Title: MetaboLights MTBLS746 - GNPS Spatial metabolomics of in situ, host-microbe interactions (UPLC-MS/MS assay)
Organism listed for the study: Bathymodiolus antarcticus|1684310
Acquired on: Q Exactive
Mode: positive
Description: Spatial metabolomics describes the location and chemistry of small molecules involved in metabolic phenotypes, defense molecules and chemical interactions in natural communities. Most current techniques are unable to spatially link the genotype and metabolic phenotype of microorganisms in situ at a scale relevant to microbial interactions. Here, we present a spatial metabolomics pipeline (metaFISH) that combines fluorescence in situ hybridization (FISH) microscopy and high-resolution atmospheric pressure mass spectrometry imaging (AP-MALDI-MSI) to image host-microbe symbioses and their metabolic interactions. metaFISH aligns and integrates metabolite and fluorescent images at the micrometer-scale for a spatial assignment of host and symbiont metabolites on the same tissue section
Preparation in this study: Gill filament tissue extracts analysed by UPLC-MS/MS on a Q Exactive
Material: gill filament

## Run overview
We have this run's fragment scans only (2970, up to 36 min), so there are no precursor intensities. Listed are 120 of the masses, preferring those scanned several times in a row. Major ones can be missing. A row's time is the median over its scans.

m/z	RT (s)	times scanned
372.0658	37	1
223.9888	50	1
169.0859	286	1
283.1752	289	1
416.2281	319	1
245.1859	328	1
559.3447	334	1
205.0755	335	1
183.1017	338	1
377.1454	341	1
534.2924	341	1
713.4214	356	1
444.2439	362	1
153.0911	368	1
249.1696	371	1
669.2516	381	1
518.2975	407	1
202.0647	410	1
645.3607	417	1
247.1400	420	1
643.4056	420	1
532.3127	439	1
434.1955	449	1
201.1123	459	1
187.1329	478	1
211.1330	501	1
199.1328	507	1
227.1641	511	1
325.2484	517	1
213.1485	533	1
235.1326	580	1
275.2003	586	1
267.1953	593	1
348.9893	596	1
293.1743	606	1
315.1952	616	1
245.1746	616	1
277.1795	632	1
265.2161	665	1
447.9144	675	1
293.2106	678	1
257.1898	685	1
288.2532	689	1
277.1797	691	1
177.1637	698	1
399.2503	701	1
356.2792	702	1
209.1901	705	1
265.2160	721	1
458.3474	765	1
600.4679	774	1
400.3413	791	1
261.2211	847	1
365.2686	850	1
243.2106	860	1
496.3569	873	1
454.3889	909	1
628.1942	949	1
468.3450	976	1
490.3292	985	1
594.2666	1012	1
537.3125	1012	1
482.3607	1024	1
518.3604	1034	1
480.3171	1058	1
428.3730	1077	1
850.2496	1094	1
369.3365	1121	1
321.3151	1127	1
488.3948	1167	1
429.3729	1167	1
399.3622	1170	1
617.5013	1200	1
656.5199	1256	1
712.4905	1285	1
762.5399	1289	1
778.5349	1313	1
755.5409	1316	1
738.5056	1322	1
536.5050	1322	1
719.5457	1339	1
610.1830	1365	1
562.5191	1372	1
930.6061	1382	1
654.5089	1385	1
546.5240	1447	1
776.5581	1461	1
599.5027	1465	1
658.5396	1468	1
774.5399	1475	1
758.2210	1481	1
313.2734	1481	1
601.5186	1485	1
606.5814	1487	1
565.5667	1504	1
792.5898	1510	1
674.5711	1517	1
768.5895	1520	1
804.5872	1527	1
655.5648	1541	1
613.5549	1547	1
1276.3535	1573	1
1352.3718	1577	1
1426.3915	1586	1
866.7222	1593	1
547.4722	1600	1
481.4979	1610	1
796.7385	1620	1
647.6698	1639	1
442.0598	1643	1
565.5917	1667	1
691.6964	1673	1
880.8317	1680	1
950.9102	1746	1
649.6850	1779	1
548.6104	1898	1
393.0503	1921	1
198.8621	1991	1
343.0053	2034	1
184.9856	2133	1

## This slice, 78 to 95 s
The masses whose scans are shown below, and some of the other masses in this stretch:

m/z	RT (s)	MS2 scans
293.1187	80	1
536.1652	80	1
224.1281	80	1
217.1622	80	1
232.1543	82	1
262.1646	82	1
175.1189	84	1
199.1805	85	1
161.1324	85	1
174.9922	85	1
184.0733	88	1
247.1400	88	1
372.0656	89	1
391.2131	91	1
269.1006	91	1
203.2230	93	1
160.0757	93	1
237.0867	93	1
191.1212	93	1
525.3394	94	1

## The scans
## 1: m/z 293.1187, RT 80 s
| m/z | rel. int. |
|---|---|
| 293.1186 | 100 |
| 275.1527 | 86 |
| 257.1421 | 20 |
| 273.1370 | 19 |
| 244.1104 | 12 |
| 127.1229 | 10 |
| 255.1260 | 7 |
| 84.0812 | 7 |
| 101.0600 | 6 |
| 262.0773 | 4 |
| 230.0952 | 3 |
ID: Mass differences fit HCl to 257.1421. Fragments with one fitting formula: 101.0600 C5H9O2+, 84.0812 C5H10N+.

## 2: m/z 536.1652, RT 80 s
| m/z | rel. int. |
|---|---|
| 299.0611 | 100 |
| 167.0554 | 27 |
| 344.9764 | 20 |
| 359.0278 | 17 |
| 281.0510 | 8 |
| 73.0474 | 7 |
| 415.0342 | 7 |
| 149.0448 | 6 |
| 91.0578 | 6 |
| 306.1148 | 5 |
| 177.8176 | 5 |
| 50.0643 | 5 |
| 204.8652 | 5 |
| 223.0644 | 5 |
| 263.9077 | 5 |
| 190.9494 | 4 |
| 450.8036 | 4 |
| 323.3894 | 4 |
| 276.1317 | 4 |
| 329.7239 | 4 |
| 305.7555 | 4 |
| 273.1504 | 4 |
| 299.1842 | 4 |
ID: Reads as siloxane background ion.

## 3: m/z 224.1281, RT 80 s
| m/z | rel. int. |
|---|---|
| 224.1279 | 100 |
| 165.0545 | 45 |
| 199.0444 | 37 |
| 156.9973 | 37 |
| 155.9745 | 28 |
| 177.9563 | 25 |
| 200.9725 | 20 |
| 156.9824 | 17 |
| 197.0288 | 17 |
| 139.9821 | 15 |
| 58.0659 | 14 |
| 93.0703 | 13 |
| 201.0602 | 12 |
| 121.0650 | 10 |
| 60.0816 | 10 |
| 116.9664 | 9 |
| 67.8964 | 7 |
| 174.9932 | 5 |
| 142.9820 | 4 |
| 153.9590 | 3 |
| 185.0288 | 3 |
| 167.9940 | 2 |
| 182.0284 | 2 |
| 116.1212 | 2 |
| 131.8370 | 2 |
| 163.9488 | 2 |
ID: Best ion formula, uncertain: C12H18NO3+. This ion alone may not settle the call. Much of the strong signal is not assigned to this ion.

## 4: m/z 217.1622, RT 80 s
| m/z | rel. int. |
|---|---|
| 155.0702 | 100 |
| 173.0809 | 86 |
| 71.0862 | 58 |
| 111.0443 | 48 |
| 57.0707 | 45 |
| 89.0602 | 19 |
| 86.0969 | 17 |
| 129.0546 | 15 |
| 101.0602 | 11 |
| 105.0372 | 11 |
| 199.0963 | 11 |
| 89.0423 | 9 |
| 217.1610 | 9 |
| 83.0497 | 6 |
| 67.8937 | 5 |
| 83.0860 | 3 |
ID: Fragments with one fitting formula: 71.0862 C5H11+.

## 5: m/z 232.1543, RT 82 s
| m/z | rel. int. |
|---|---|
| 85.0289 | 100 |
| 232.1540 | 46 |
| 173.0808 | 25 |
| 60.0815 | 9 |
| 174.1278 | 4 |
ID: Fragments are those of a acylcarnitine. Mass fits CAR 4:0, C11H21NO4, as [M+H]+.
Peak formulas, by exact mass:
  232.1540 = C11H22NO4+ precursor
  173.0808 = C8H13O4+ (C3H9N lost)
  85.0289 = C4H5O2+ (C7H17NO2 lost)
  60.0815 = C3H10N+ (C8H12O4 lost)

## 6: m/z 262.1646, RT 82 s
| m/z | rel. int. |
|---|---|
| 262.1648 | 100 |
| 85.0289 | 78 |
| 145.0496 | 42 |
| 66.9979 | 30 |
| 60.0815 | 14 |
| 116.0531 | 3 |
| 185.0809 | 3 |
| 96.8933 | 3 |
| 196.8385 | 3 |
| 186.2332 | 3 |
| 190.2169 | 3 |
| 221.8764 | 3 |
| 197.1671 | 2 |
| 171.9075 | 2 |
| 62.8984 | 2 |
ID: Level 3: CAR 5:0;O | C12H23NO5 | [M+H]+. Only the carbons, unsaturation and extra oxygens of the chain are known.
Peak formulas, by exact mass:
  262.1648 = C12H24NO5+ precursor
  185.0809 = C9H13O4+
  145.0496 = C6H9O4+ (C6H15NO lost)
  85.0289 = C4H5O2+ (C8H19NO3 lost)
  60.0815 = C3H10N+

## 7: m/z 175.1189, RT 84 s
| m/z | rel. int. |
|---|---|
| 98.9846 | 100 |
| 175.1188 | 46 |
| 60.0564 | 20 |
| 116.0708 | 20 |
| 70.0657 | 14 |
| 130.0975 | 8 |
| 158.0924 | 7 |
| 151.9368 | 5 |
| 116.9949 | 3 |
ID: The ion is C6H15N4O2+. Much of the strong signal is not assigned to this ion.

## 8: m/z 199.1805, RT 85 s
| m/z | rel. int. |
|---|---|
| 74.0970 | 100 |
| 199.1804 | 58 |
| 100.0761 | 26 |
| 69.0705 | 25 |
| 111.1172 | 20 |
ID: C11H23N2O+; most likely C11H22N2O as [M+H]+. No structure assigned.
Structure candidates for C11H22N2O [M+H]+, most likely first:
  N-(2,2,6,6-tetramethylpiperidin-4-yl)acetamide, CC(=O)NC1CC(C)(C)NC(C)(C)C1 (7%)
  3-cyclohexyl-1,1-diethylurea, CCN(CC)C(=O)NC1CCCCC1 (5%)
  other (88%)
Peak formulas, by exact mass:
  199.1804 = C11H23N2O+ precursor
  111.1172 = C8H15+ (C3H8N2O lost)
  100.0761 = C5H10NO+ (C6H13N lost)
  74.0970 = C4H12N+ (C7H11NO lost)
  69.0705 = C5H9+ (C6H14N2O lost)

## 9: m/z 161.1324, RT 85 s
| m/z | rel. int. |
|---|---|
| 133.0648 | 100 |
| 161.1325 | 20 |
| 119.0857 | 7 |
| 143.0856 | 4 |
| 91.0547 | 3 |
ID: The ion is C12H17+.

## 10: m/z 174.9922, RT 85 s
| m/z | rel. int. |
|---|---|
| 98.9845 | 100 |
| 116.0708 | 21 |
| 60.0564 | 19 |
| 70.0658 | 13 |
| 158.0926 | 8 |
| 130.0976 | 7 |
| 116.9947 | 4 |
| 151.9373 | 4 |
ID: Unknown.

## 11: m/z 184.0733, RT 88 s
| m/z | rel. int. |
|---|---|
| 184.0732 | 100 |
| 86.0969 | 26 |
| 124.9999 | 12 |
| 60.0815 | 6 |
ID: The ion is C5H15NO4P+.
Structure candidates for C5H14NO4P [M]+, most likely first:
  Phosphocholine, C[N+](C)(C)CCOP(=O)([O-])O (48%)
  other (52%)
Peak formulas, by exact mass:
  184.0732 = C5H15NO4P+ precursor
  124.9999 = C2H6O4P+ (C3H9N lost)
  86.0969 = C5H12N+ (H3PO4 lost)
  60.0815 = C3H10N+ (C2H5O4P lost)

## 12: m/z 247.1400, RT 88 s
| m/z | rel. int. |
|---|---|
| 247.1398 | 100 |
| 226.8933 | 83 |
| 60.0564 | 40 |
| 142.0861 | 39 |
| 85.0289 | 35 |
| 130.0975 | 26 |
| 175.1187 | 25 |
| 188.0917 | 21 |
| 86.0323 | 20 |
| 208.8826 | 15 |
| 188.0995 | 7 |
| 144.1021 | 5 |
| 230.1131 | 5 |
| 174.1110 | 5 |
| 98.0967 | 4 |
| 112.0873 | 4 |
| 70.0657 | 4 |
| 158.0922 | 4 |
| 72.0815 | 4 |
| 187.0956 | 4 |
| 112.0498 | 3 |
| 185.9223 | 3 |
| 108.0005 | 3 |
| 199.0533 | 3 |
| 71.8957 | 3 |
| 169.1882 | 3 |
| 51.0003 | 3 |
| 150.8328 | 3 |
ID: Best ion formula, uncertain: C9H19N4O4+. Class: Carboxylic acids and derivatives.
Peak formulas, by exact mass:
  247.1398 = C9H19N4O4+ precursor
  188.0917 = C8H14NO4+ (CH5N3 lost)
  175.1187 = C6H15N4O2+ (C3H4O2 lost)
  158.0922 = C6H12N3O2+ (C3H7NO2 lost)
  144.1021 = C7H14NO2+ (C2H5N3O2 lost)
  142.0861 = C7H12NO2+ (C2H7N3O2 lost)
  130.0975 = C5H12N3O+ (C4H7NO3 lost)
  112.0873 = C5H10N3+ (C4H9NO4 lost)
  98.0967 = C6H12N+ (C3H7N3O4 lost)
  85.0289 = C4H5O2+ (C5H14N4O2 lost)
  72.0815 = C4H10N+ (C5H9N3O4 lost)
  70.0657 = C4H8N+ (C5H11N3O4 lost)

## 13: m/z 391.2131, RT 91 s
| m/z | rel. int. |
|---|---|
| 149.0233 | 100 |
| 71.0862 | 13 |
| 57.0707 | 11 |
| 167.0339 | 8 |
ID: Fragments with one fitting formula: 149.0233 C8H5O3+, 71.0862 C5H11+. Commonly read as 149.0233 (phthalate), though other structures fit.

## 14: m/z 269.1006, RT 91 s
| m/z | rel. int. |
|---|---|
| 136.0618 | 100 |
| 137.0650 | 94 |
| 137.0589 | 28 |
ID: Mass differences fit C5H8O4 to 137.0589. Fragments with one fitting formula: 136.0618 C5H6N5+. Commonly read as 136.0618 (protonated adenine), though other structures fit.

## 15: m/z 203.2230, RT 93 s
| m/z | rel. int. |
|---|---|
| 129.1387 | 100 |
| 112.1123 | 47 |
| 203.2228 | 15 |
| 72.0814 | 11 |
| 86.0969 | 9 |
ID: C10H27N4+; most likely C10H26N4 as [M+H]+. No structure assigned. Class: Organonitrogen compounds.
Peak formulas, by exact mass:
  203.2228 = C10H27N4+ precursor
  129.1387 = C7H17N2+ (C3H10N2 lost)
  86.0969 = C5H12N+ (C5H15N3 lost)
  72.0814 = C4H10N+ (C6H17N3 lost)

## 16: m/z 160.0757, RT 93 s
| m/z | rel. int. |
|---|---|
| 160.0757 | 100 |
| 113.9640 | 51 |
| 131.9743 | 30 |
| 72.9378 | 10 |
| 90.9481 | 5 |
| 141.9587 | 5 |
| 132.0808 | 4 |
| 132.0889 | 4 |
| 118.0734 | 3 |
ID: Best ion formula, uncertain: C10H10NO+. The call may need more than this one scan.

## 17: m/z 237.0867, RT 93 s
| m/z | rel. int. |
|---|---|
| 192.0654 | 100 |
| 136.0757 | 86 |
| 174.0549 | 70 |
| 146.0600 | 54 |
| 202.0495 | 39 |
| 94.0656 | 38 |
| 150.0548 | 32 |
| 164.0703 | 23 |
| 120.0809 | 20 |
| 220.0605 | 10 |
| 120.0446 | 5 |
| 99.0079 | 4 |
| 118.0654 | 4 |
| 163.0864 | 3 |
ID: Neutral formula C11H12N2O4 ([M+H]+); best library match Formylkynurenine, SMILES OC(=O)C(N)CC(=O)c1ccccc1NC=O. Class: Organooxygen compounds.
Peak formulas, by exact mass:
  220.0605 = C11H10NO4+ (NH3 lost)
  202.0495 = C11H8NO3+ (H2O + NH3 lost)
  192.0654 = C10H10NO3+ (CH3NO lost)
  174.0549 = C10H8NO2+ (CH5NO2 lost)
  164.0703 = C9H10NO2+ from *CC(=O)c1ccccc1NC=O
  163.0864 = C9H11N2O+ (C2H2O3 lost)
  150.0548 = C8H8NO2+ from *C(=O)c1ccccc1NC=O
  146.0600 = C9H8NO+ (C2H5NO3 lost)
  136.0757 = C8H10NO+ (C3H3NO3 lost)
  120.0446 = C7H6NO+ from *c1ccccc1NC=O
  118.0654 = C8H8N+ (C3H5NO4 lost)
  99.0079 = C4H3O3+ (C7H10N2O lost)
  94.0656 = C6H8N+ (C5H5NO4 lost)

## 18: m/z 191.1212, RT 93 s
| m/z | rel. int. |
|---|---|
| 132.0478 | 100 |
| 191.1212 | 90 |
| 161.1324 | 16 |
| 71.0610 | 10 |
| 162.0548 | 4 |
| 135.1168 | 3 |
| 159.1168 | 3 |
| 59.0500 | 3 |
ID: Mass differences fit C3H9N to 132.0478. Fragments with one fitting formula: 71.0610 C3H7N2+. Formula candidates: C8H19N2OS+ 0.31.

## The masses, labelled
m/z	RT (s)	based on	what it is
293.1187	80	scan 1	not assigned
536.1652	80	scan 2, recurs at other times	probably a siloxane background ion (perhaps background, or a peak's tail)
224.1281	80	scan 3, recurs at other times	tentatively C12H18NO3+ (the spectrum may be mixed) (perhaps background, or a peak's tail)
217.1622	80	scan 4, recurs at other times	not assigned (perhaps background, or a peak's tail)
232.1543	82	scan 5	CAR 4:0, C11H21NO4 [M+H]+
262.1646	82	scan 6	CAR 5:0;O, C12H23NO5 [M+H]+
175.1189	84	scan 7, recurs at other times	probably C6H15N4O2+ (the spectrum may be mixed) (perhaps background, or a peak's tail)
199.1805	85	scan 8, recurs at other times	probably C11H22N2O [M+H]+ (perhaps background, or a peak's tail)
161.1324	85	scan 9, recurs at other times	probably C12H17+ (perhaps background, or a peak's tail)
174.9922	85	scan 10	not assigned
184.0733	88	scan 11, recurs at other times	C5H15NO4P+ (perhaps background, or a peak's tail)
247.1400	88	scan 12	tentatively C9H19N4O4+
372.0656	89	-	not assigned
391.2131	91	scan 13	not assigned
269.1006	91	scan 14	not assigned
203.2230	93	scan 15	probably C10H26N4 [M+H]+
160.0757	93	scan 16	tentatively C10H10NO+
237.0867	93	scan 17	putatively Formylkynurenine, C11H12N2O4 [M+H]+
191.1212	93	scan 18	not assigned
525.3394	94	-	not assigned